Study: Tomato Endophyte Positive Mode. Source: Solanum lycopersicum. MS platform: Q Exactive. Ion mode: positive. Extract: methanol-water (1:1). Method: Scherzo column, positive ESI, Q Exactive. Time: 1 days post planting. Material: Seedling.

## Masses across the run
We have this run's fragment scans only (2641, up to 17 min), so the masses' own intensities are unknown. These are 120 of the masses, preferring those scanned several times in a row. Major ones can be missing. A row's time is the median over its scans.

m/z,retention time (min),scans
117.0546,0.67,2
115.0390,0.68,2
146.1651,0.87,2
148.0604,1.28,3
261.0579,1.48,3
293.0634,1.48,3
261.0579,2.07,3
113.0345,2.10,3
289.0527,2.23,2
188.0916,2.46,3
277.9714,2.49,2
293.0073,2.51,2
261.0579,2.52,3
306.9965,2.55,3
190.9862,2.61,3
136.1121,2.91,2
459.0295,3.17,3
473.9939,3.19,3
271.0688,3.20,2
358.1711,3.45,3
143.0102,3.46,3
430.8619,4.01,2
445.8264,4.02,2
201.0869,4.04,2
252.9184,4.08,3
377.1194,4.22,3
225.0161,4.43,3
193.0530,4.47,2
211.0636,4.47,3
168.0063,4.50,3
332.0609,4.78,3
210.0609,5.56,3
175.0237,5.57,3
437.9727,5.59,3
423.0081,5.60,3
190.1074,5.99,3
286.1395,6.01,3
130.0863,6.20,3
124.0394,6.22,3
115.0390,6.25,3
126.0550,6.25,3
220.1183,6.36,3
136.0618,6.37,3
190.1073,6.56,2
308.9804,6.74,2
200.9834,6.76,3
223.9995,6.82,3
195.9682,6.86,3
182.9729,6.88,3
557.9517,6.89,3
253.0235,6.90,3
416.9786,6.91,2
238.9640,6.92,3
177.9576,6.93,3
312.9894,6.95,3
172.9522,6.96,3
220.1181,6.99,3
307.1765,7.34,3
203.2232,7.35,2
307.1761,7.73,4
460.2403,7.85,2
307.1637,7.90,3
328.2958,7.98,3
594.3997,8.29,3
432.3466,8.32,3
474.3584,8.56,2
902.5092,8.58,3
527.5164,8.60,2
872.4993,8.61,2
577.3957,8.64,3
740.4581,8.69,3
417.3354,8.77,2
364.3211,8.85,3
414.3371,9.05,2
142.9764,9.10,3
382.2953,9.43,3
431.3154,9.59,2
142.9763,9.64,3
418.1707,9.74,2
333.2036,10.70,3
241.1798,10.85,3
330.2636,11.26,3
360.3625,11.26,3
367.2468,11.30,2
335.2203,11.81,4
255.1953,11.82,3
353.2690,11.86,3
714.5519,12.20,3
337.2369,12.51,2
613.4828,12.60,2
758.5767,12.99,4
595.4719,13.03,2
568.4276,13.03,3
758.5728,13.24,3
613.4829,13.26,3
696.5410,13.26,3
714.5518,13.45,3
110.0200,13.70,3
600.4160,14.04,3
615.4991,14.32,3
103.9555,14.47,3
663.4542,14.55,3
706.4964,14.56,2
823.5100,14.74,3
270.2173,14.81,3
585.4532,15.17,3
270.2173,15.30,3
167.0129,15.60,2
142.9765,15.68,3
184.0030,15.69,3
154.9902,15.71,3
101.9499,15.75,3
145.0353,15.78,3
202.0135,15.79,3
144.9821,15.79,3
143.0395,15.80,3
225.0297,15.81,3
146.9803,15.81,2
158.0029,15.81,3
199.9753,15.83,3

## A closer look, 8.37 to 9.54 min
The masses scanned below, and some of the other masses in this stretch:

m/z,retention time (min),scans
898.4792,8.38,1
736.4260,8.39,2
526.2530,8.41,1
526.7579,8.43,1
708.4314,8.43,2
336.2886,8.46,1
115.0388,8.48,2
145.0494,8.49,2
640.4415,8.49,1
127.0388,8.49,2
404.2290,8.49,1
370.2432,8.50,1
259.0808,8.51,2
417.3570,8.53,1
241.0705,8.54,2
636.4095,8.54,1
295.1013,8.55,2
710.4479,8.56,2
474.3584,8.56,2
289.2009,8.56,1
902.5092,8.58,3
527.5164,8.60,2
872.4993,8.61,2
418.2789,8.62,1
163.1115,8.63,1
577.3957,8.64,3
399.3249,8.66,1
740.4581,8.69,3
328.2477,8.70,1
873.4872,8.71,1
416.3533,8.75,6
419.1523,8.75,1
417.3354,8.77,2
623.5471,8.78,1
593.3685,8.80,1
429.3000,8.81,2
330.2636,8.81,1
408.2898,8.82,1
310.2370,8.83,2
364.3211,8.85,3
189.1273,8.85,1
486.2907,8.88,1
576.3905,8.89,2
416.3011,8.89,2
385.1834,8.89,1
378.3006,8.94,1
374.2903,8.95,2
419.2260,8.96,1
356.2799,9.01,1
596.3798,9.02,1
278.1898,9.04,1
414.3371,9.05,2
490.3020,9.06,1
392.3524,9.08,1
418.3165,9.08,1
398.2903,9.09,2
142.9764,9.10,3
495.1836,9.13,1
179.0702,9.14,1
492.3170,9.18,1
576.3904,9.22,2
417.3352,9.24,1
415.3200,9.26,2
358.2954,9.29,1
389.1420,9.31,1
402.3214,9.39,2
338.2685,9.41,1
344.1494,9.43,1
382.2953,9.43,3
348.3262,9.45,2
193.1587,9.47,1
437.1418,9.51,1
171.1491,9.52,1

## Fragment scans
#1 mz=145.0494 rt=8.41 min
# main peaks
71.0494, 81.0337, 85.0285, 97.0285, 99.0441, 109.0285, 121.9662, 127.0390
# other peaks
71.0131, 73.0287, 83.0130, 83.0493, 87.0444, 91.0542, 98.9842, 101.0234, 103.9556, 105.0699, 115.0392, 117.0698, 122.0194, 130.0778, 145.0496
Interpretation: The ion is C6H9O4+. May be an in-source fragment.
Peaks: 71.0494 = C4H7O+; 81.0337 = C5H5O+; 83.0130 = C4H3O2+; 85.0285 = C4H5O2+; 97.0285 = C5H5O2+; 99.0441 = C5H7O2+; 109.0285 = C6H5O2+; 127.0390 = C6H7O3+; 145.0496 = C6H9O4+ precursor

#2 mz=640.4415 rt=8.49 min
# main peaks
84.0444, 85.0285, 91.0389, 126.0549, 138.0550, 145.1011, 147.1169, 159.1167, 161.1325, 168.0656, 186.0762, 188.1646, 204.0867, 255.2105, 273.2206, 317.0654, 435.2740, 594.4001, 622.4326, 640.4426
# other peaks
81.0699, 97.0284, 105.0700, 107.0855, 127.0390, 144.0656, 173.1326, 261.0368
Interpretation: C35H62NO9+; most likely C35H61NO9 as [M+H]+. No structure assigned.
Peaks: 81.0699 = C6H9+; 84.0444 = C4H6NO+; 85.0285 = C4H5O2+; 91.0389 = C3H7O3+; 97.0284 = C5H5O2+; 105.0700 = C8H9+; 107.0855 = C8H11+; 126.0549 = C6H8NO2+; 127.0390 = C6H7O3+; 138.0550 = C7H8NO2+; 144.0656 = C6H10NO3+; 145.1011 = C11H13+; 147.1169 = C11H15+; 159.1167 = C12H15+; 161.1325 = C12H17+; 168.0656 = C8H10NO3+; 173.1326 = C13H17+; 186.0762 = C8H12NO4+; 188.1646 = C10H22NO2+; 204.0867 = C8H14NO5+; 255.2105 = C19H27+; 273.2206 = C19H29O+; 435.2740 = C25H39O6+; 594.4001 = C33H56NO8+; 622.4326 = C35H60NO8+; 640.4426 = C35H62NO9+ precursor

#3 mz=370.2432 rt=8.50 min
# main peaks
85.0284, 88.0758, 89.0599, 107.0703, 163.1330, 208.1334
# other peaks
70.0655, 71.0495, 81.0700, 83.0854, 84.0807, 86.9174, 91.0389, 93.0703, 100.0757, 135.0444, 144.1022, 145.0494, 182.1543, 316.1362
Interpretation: Tentative formulas, best first: C16H36NO8+ 0.54. If C16H36NO8+: assigned ions: 182.1543 C11H20NO+, 163.1330 C8H19O3+, 145.0494 C6H9O4+, 135.0444 C8H7O2+, 107.0703 C4H11O3+, 93.0703 C7H9+, 91.0389 C3H7O3+, 89.0599 C4H9O2+, 85.0284 C4H5O2+, 83.0854 C6H11+, 81.0700 C6H9+, 71.0495 C4H7O+.

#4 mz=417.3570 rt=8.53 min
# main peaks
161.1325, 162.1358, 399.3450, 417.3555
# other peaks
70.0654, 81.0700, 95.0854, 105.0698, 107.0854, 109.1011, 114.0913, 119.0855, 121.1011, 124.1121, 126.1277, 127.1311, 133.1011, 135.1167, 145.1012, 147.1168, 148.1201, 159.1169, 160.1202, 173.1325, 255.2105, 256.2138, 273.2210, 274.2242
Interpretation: Tentatively Tomatidine, CC1CCC2(NC1)OC1CC3C4CCC5CC(O)CCC5(C)C4CCC3(C)C1C2C (C27H45NO2, [M+H]+). The selected precursor is its M+1 isotope peak.

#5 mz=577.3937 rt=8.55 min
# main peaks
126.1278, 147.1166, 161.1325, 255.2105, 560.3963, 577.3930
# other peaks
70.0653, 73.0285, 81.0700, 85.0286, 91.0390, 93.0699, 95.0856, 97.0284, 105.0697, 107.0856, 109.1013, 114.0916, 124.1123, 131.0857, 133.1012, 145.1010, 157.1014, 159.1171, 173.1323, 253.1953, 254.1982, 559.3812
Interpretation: C33H54NO7+; most likely C33H53NO7 as [M+H]+. No structure assigned. Class: Steroids and steroid derivatives. The selected precursor is its M+1 isotope peak.

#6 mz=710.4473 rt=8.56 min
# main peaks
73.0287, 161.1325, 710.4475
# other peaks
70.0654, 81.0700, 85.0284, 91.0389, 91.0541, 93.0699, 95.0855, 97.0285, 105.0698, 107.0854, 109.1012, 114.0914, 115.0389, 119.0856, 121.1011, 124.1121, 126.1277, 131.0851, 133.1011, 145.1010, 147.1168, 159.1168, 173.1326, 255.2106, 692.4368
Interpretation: Tentatively CC1CCC2(NC1)OC1CC3C4CCC5CC(OC6OC(CO)C(OC7OCC(O)C(O)C7O)C(O)C6O)CCC5(C)C4CCC3(C)C1C2C or a related isomer (C38H63NO11, [M+H]+). Class: Steroids and steroid derivatives.
Peaks: 70.0654 = C4H8N+; 73.0287 = C3H5O2+; 81.0700 = C6H9+; 85.0284 = C4H5O2+; 91.0389 = C3H7O3+; 91.0541 = C7H7+; 93.0699 = C7H9+; 95.0855 = C7H11+; 97.0285 = C5H5O2+; 105.0698 = C8H9+; 107.0854 = C8H11+; 109.1012 = C8H13+; 114.0914 = C6H12NO+; 115.0389 = C5H7O3+; 119.0856 = C9H11+; 121.1011 = C9H13+; 124.1121 = C8H14N+; 126.1277 = C8H16N+; 131.0851 = C10H11+; 133.1011 = C10H13+; 145.1010 = C11H13+; 147.1168 = C11H15+; 159.1168 = C12H15+; 161.1325 = C12H17+; 173.1326 = C13H17+; 255.2106 = C19H27+; 692.4368 = C38H62NO10+; 710.4475 = C38H64NO11+ precursor
Possible structures for C38H63NO11 [M+H]+ (probability): CC1CCC2(NC1)OC1CC3C4CCC5CC(OC6OC(CO)C(OC7OCC(O)C(O)C7O)C(O)C6O)CCC5(C)C4CCC3(C)C1C2C, p=33%; CC1CCC2(NC1)OC1CC3C4CCC5CC(OC6OC(CO)C(O)C(OC7OCC(O)C(O)C7O)C6O)CCC5(C)C4CCC3(C)C1C2C, p=4%; CC1CCC2(NC1)OC1CC3C4CCC5CC(OC6OC(COC7OCC(O)C(O)C7O)C(O)C(O)C6O)CCC5(C)C4CCC3(C)C1C2C, p=3%; other, p=60%

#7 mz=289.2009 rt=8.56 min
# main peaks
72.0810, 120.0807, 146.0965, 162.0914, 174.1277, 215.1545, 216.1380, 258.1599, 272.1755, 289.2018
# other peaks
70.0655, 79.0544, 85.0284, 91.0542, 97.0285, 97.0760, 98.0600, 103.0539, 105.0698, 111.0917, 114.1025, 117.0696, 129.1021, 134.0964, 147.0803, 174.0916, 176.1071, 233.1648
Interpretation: Neutral losses: NH3 to 272.1755, CH5N to 258.1599. Tentative formulas, best first: C16H25N4O+ 0.61. If right, neutral C16H24N4O, [M+H]+. If C16H25N4O+: fragments: 272.1755 C16H22N3O+, 258.1599 C15H20N3O+, 233.1648 C14H21N2O+, 216.1380 C14H18NO+, 215.1545 C14H19N2+, 176.1071 C11H14NO+, 174.1277 C12H16N+, 174.0916 C11H12NO+, 162.0914 C10H12NO+, 147.0803 C10H11O+, 146.0965 C10H12N+, 134.0964 C9H12N+, 129.1021 C6H13N2O+, 120.0807 C8H10N+, 117.0696 C9H9+, 114.1025 C5H12N3+, 111.0917 C6H11N2+, 105.0698 C8H9+, 103.0539 C8H7+, 98.0600 C5H8NO+, 97.0760 C5H9N2+, 91.0542 C7H7+, 79.0544 C6H7+, 72.0810 C4H10N+, 70.0655 C4H8N+.

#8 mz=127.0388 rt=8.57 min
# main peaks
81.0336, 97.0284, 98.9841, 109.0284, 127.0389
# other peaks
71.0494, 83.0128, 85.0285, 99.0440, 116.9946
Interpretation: The ion is C6H7O3+. May be an in-source fragment.

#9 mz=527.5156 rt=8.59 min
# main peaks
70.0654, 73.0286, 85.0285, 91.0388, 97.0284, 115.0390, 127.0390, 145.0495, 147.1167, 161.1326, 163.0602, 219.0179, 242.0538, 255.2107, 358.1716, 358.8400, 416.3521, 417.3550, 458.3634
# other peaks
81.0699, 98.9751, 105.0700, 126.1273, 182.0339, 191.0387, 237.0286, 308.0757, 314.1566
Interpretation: Low-mass fragments fit 161.1326 C12H17+, 147.1167 C11H15+, 127.0390 C6H7O3+, 126.1273 C8H16N+, 115.0390 C5H7O3+, 105.0700 C8H9+, 97.0284 C5H5O2+, 91.0388 C3H7O3+, 85.0285 C4H5O2+, 81.0699 C6H9+, 73.0286 C3H5O2+, 70.0654 C4H8N+.

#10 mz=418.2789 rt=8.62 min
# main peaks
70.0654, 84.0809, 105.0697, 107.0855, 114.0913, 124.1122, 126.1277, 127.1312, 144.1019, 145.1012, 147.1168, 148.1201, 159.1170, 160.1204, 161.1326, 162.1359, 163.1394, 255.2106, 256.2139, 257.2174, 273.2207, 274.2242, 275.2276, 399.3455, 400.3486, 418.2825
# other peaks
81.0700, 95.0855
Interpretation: Ion formula probably C21H40NO7+. A better scan would help confirm this.
Peaks: 81.0700 = C6H9+; 95.0855 = C7H11+; 105.0697 = C8H9+; 107.0855 = C8H11+; 145.1012 = C11H13+; 147.1168 = C11H15+; 159.1170 = C12H15+; 161.1326 = C12H17+; 255.2106 = C19H27+; 273.2207 = C19H29O+; 418.2825 = C21H40NO7+ precursor

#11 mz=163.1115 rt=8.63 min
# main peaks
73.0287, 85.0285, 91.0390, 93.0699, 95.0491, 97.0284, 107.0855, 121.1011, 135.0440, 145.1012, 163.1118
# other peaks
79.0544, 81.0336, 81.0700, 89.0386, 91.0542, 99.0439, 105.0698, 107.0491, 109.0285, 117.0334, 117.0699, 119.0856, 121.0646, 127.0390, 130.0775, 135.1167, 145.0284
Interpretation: The ion is C11H15O+.

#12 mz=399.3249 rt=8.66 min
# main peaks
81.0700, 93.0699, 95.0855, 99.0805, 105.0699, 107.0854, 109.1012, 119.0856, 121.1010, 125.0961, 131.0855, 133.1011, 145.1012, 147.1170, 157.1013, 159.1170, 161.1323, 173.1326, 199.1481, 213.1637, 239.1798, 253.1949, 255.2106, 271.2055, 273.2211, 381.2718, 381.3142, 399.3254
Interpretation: The ion is C27H43O2+. Class: Steroids and steroid derivatives.
Peaks: 81.0700 = C6H9+; 93.0699 = C7H9+; 95.0855 = C7H11+; 99.0805 = C6H11O+; 105.0699 = C8H9+; 107.0854 = C8H11+; 109.1012 = C8H13+; 119.0856 = C9H11+; 121.1010 = C9H13+; 125.0961 = C8H13O+; 131.0855 = C10H11+; 133.1011 = C10H13+; 145.1012 = C11H13+; 147.1170 = C11H15+; 157.1013 = C12H13+; 159.1170 = C12H15+; 161.1323 = C12H17+; 173.1326 = C13H17+; 199.1481 = C15H19+; 213.1637 = C16H21+; 239.1798 = C18H23+; 253.1949 = C19H25+; 255.2106 = C19H27+; 271.2055 = C19H27O+; 273.2211 = C19H29O+; 381.3142 = C27H41O+; 399.3254 = C27H43O2+ precursor

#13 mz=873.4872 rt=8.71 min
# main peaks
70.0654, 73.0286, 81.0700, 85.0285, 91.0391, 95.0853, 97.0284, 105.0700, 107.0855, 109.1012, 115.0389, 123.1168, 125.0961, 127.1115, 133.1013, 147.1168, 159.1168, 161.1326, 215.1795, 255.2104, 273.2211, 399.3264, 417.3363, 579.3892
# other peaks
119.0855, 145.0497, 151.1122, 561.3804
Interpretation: Low-mass fragments fit 161.1326 C12H17+, 159.1168 C12H15+, 151.1122 C10H15O+, 147.1168 C11H15+, 133.1013 C10H13+, 125.0961 C8H13O+, 123.1168 C9H15+, 119.0855 C9H11+, 115.0389 C5H7O3+, 109.1012 C8H13+, 107.0855 C8H11+, 105.0700 C8H9+, 97.0284 C5H5O2+, 95.0853 C7H11+, 91.0391 C3H7O3+, 85.0285 C4H5O2+, 81.0700 C6H9+, 73.0286 C3H5O2+, 70.0654 C4H8N+.

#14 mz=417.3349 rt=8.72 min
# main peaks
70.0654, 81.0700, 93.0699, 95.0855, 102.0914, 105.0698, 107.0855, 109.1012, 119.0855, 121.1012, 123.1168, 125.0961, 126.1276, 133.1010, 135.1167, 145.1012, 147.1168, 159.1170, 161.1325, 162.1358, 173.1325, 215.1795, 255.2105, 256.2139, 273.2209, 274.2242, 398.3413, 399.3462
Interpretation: Low-mass fragments fit 173.1325 C13H17+, 161.1325 C12H17+, 159.1170 C12H15+, 147.1168 C11H15+, 145.1012 C11H13+, 135.1167 C10H15+, 133.1010 C10H13+, 126.1276 C8H16N+, 125.0961 C8H13O+, 123.1168 C9H15+, 121.1012 C9H13+, 119.0855 C9H11+, 109.1012 C8H13+, 107.0855 C8H11+, 105.0698 C8H9+, 102.0914 C5H12NO+, 95.0855 C7H11+, 93.0699 C7H9+, 81.0700 C6H9+, 70.0654 C4H8N+. Possible markers: 70.0654 (proline immonium).

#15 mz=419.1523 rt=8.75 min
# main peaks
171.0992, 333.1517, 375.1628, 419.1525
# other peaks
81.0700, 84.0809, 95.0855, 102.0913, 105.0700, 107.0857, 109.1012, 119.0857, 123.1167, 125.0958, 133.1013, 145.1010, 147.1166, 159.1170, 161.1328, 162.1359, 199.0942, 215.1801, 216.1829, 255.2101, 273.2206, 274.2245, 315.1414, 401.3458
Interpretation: C16H28NaO11+; most likely C16H28O11 as [M+Na]+. No structure assigned.
Peaks: 81.0700 = C6H9+; 109.1012 = C8H13+; 161.1328 = C12H17+; 171.0992 = C7H16NaO3+; 199.0942 = C8H16NaO4+; 333.1517 = C13H26NaO8+; 375.1628 = C15H28NaO9+; 419.1525 = C16H28NaO11+ precursor

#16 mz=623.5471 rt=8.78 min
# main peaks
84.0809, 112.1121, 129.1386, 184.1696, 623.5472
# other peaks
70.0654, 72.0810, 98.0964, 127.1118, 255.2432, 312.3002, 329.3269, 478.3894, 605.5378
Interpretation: Low-mass fragments fit 129.1386 C7H17N2+, 112.1121 C7H14N+, 84.0809 C5H10N+, 72.0810 C4H10N+. Possible markers: 84.0809 (lysine or pipecolate immonium). Tentative formulas, best first: C36H71N4O4+ 0.40.

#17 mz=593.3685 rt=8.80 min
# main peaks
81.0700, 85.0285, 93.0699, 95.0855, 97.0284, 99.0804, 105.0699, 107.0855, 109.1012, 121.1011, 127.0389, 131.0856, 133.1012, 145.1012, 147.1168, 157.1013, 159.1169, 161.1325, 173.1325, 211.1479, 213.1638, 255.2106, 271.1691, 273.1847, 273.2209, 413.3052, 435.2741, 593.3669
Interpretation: C33H53O9+; most likely C33H52O9 as [M+H]+. No structure assigned.
Peaks: 81.0700 = C6H9+; 85.0285 = C4H5O2+; 93.0699 = C7H9+; 95.0855 = C7H11+; 97.0284 = C5H5O2+; 99.0804 = C6H11O+; 105.0699 = C8H9+; 107.0855 = C8H11+; 109.1012 = C8H13+; 121.1011 = C9H13+; 127.0389 = C6H7O3+; 131.0856 = C10H11+; 133.1012 = C10H13+; 145.1012 = C11H13+; 147.1168 = C11H15+; 157.1013 = C12H13+; 159.1169 = C12H15+; 161.1325 = C12H17+; 173.1325 = C13H17+; 211.1479 = C16H19+; 213.1638 = C16H21+; 255.2106 = C19H27+; 271.1691 = C18H23O2+; 273.1847 = C18H25O2+; 273.2209 = C19H29O+; 413.3052 = C27H41O3+; 435.2741 = C25H39O6+; 593.3669 = C33H53O9+ precursor

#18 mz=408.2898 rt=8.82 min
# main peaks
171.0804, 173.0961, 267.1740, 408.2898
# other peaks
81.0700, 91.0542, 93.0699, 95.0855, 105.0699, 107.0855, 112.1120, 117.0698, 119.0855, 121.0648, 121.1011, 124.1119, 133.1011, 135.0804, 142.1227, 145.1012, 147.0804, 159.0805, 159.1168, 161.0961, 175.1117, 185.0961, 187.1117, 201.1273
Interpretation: C27H38NO2+; most likely C27H37NO2 as [M+H]+. No structure assigned.
Peaks: 81.0700 = C6H9+; 91.0542 = C7H7+; 93.0699 = C7H9+; 95.0855 = C7H11+; 105.0699 = C8H9+; 107.0855 = C8H11+; 112.1120 = C7H14N+; 117.0698 = C9H9+; 119.0855 = C9H11+; 121.0648 = C8H9O+; 121.1011 = C9H13+; 124.1119 = C8H14N+; 133.1011 = C10H13+; 135.0804 = C9H11O+; 142.1227 = C8H16NO+; 145.1012 = C11H13+; 147.0804 = C10H11O+; 159.0805 = C11H11O+; 159.1168 = C12H15+; 161.0961 = C11H13O+; 171.0804 = C12H11O+; 173.0961 = C12H13O+; 175.1117 = C12H15O+; 185.0961 = C13H13O+; 187.1117 = C13H15O+; 201.1273 = C14H17O+; 267.1740 = C19H23O+; 408.2898 = C27H38NO2+ precursor

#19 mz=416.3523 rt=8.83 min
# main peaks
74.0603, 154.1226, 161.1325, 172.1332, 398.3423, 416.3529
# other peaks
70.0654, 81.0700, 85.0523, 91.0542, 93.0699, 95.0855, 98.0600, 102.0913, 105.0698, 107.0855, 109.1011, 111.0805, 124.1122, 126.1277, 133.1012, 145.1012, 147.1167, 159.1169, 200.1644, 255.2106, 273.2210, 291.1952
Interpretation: [M+H]+ of C27H45NO2, probably Tomatidine, CC1CCC2(NC1)OC1CC3C4CCC5CC(O)CCC5(C)C4CCC3(C)C1C2C.
Peaks: 70.0654 = C4H8N+; 74.0603 = C3H8NO+; 81.0700 = C6H9+; 91.0542 = C7H7+; 93.0699 = C7H9+; 95.0855 = C7H11+; 98.0600 = C5H8NO+; 102.0913 = C5H12NO+; 105.0698 = C8H9+; 107.0855 = C8H11+; 109.1011 = C8H13+; 111.0805 = C7H11O+; 124.1122 = C8H14N+; 126.1277 = C8H16N+; 133.1012 = C10H13+; 145.1012 = C11H13+; 147.1167 = C11H15+; 154.1226 = C9H16NO+; 159.1169 = C12H15+; 161.1325 = C12H17+; 172.1332 = C9H18NO2+; 200.1644 = C11H22NO2+; 255.2106 = C19H27+; 273.2210 = C19H29O+; 398.3423 = C27H44NO+; 416.3529 = C27H46NO2+ precursor
Possible structures for C27H45NO2 [M+H]+ (probability): Tomatidine, CC1CCC2(NC1)OC1CC3C4CCC5CC(O)CCC5(C)C4CCC3(C)C1C2C, p=83%; other, p=17%

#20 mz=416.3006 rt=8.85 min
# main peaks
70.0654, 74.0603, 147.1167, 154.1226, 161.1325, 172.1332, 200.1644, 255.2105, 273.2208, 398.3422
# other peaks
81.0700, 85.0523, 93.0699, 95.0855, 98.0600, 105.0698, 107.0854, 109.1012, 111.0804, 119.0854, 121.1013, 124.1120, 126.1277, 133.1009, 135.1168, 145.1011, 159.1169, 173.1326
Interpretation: Tentative formulas, best first: C22H42NO6+ 0.78. If C22H42NO6+: assigned ions: 273.2208 C19H29O+, 255.2105 C19H27+, 200.1644 C11H22NO2+, 173.1326 C13H17+, 172.1332 C9H18NO2+, 161.1325 C12H17+, 159.1169 C12H15+, 154.1226 C9H16NO+, 147.1167 C11H15+, 145.1011 C11H13+, 135.1168 C10H15+, 133.1009 C10H13+, 126.1277 C8H16N+, 124.1120 C8H14N+, 121.1013 C9H13+, 119.0854 C9H11+, 111.0804 C7H11O+, 109.1012 C8H13+, 107.0854 C8H11+, 105.0698 C8H9+, 98.0600 C5H8NO+, 95.0855 C7H11+, 93.0699 C7H9+, 81.0700 C6H9+, 74.0603 C3H8NO+, 70.0654 C4H8N+.

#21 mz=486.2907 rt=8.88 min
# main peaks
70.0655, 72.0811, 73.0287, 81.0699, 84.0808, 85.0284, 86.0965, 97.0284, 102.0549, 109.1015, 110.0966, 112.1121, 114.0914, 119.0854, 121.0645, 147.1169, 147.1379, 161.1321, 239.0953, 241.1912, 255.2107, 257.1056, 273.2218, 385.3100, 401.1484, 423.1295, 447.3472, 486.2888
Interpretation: Low-mass fragments fit 161.1321 C12H17+, 147.1379 C8H19O2+, 147.1169 C11H15+, 119.0854 C9H11+, 114.0914 C6H12NO+, 112.1121 C7H14N+, 110.0966 C7H12N+, 109.1015 C8H13+, 102.0549 C4H8NO2+, 97.0284 C5H5O2+, 86.0965 C5H12N+, 85.0284 C4H5O2+, 84.0808 C5H10N+, 81.0699 C6H9+, 73.0287 C3H5O2+, 72.0811 C4H10N+, 70.0655 C4H8N+. Possible markers: 86.0965 (leucine or isoleucine immonium), 84.0808 (lysine or pipecolate immonium), 70.0655 (proline immonium).

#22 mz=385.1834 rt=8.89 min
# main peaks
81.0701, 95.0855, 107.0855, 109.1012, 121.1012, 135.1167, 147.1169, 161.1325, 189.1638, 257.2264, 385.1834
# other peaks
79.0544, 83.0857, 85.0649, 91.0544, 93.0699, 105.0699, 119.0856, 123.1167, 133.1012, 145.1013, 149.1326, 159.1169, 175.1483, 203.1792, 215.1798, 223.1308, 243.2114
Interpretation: Neutral losses: C6H10O5 to 223.1308. Low-mass fragments fit 161.1325 C12H17+, 159.1169 C12H15+, 149.1326 C11H17+, 147.1169 C11H15+, 145.1013 C11H13+, 135.1167 C10H15+, 133.1012 C10H13+, 123.1167 C9H15+, 121.1012 C9H13+, 119.0856 C9H11+, 109.1012 C8H13+, 107.0855 C8H11+, 105.0699 C8H9+, 95.0855 C7H11+, 93.0699 C7H9+, 91.0544 C7H7+, 85.0649 C5H9O+, 83.0857 C6H11+, 81.0701 C6H9+, 79.0544 C6H7+. Possible markers: 91.0544 (benzyl or tropylium). Tentative formulas, best first: C17H30NaO8+ 0.20.

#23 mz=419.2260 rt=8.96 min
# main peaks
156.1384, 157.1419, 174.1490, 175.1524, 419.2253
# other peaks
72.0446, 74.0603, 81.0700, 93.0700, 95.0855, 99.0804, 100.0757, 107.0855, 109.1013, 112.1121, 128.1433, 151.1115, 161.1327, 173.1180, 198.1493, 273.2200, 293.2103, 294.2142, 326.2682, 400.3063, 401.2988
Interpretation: Low-mass fragments fit 174.1490 C9H20NO2+, 156.1384 C9H18NO+, 95.0855 C7H11+.

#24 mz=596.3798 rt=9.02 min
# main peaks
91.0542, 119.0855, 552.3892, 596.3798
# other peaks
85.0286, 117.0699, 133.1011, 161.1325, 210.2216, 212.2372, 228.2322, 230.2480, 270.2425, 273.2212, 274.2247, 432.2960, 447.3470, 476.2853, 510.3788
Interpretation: Neutral losses: CO2 to 552.3892. Tentative formulas, best first: C32H54NO9+ 0.82. If C32H54NO9+: assigned ions: 552.3892 C31H54NO7+, 212.2372 C14H30N+, 210.2216 C14H28N+, 119.0855 C9H11+, 117.0699 C9H9+, 91.0542 C7H7+.

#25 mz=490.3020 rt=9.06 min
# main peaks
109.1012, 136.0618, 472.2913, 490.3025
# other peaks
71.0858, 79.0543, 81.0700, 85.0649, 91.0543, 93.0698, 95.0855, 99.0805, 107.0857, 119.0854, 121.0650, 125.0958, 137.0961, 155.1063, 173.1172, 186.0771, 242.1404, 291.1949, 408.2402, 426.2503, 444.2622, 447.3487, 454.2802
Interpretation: C25H40N5O5+; most likely C25H39N5O5 as [M+H]+. No structure assigned.
Peaks: 109.1012 = C8H13+; 136.0618 = C5H6N5+; 173.1172 = C9H17O3+; 426.2503 = C23H32N5O3+; 472.2913 = C25H38N5O4+; 490.3025 = C25H40N5O5+ precursor

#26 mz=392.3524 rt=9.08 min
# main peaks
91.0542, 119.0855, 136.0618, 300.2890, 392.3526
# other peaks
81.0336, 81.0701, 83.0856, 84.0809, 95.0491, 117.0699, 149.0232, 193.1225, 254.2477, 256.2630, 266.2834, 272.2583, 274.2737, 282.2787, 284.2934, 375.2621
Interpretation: Ion formula probably C25H46NO2+.
Peaks: 91.0542 = C7H7+; 117.0699 = C9H9+; 119.0855 = C9H11+; 272.2583 = C16H34NO2+; 282.2787 = C18H36NO+; 300.2890 = C18H38NO2+; 392.3526 = C25H46NO2+ precursor

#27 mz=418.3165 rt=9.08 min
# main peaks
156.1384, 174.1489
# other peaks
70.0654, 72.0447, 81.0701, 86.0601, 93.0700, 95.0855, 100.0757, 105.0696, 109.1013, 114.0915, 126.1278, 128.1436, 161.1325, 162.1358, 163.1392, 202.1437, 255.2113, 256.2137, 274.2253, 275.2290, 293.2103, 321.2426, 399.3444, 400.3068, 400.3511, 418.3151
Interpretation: Tentative formulas, best first: C22H44NO6+ 0.88. If right, neutral C22H43NO6, [M+H]+. If C22H44NO6+: peaks explained: 174.1489 C9H20NO2+, 161.1325 C12H17+, 156.1384 C9H18NO+, 95.0855 C7H11+.

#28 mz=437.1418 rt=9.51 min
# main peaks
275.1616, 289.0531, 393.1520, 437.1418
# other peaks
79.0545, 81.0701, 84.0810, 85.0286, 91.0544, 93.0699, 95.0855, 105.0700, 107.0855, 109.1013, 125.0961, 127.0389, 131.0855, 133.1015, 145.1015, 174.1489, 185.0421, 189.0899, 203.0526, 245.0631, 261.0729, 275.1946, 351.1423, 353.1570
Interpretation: Ion formula probably C19H26NaO10+.
Peaks: 79.0545 = C6H7+; 81.0701 = C6H9+; 91.0544 = C7H7+; 93.0699 = C7H9+; 95.0855 = C7H11+; 105.0700 = C8H9+; 107.0855 = C8H11+; 109.1013 = C8H13+; 185.0421 = C6H10NaO5+; 245.0631 = C8H14NaO7+; 275.1616 = C15H24NaO3+; 289.0531 = C9H14NaO9+; 351.1423 = C16H24NaO7+; 353.1570 = C16H26NaO7+; 393.1520 = C18H26NaO8+; 437.1418 = C19H26NaO10+ precursor

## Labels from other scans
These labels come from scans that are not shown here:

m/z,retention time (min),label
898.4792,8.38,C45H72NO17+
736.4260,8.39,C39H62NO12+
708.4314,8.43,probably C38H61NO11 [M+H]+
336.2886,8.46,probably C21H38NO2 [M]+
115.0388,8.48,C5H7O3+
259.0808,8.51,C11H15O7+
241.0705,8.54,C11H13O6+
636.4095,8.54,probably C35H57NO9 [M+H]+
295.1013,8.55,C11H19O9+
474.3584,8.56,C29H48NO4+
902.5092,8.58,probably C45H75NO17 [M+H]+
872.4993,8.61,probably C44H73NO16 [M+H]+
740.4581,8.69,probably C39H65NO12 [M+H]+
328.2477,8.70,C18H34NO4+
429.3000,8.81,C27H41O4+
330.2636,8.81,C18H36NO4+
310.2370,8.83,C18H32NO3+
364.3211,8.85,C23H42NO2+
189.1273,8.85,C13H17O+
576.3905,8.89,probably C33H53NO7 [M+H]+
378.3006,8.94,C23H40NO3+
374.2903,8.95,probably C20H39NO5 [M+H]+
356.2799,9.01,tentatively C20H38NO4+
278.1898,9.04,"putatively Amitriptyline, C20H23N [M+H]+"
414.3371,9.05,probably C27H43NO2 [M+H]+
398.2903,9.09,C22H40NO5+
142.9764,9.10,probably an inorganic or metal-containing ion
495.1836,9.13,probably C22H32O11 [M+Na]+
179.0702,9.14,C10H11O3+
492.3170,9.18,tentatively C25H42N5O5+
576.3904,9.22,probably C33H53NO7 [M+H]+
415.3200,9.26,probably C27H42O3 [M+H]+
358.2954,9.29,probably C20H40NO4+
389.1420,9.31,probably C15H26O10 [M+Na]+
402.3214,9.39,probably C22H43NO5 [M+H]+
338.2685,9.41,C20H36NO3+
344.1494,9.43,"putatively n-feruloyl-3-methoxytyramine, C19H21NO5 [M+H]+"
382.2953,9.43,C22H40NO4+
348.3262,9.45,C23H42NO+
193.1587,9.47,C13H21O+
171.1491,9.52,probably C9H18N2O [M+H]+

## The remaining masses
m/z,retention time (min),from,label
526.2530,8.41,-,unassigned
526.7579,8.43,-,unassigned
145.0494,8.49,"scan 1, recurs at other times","C6H9O4+ (perhaps background, or a peak's tail)"
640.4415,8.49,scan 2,probably C35H61NO9 [M+H]+
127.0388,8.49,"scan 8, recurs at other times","probably C6H7O3+ (perhaps background, or a peak's tail)"
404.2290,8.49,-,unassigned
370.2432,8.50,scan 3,unassigned
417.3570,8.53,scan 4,perhaps an isotope peak of C27H46NO2+
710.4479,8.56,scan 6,"tentatively CC1CCC2(NC1)OC1CC3C4CCC5CC(OC6OC(CO)C(OC7OCC(O)C(O)C7O)C(O)C6O)CCC5(C)C4CCC3(C)C1C2C or an isomer, C38H63NO11 [M+H]+"
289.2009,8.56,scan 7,unassigned
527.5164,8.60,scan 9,unassigned
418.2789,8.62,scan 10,tentatively C21H40NO7+
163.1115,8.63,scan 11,probably C11H15O+
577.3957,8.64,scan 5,perhaps an isotope peak of C33H54NO7+
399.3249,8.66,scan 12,C27H43O2+
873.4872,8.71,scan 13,unassigned
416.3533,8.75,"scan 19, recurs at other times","likely Tomatidine, C27H45NO2 [M+H]+ (perhaps background, or a peak's tail)"
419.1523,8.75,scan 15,probably C16H28O11 [M+Na]+
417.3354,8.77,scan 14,unassigned
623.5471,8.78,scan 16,unassigned
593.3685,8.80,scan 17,probably C33H52O9 [M+H]+
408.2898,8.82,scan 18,probably C27H37NO2 [M+H]+
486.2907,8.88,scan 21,unassigned
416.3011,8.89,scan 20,unassigned
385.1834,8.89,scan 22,unassigned
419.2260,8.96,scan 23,unassigned
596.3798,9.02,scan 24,unassigned
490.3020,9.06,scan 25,probably C25H39N5O5 [M+H]+
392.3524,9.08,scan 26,tentatively C25H46NO2+
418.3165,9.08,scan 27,unassigned
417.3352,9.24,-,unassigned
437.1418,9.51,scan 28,tentatively C19H26NaO10+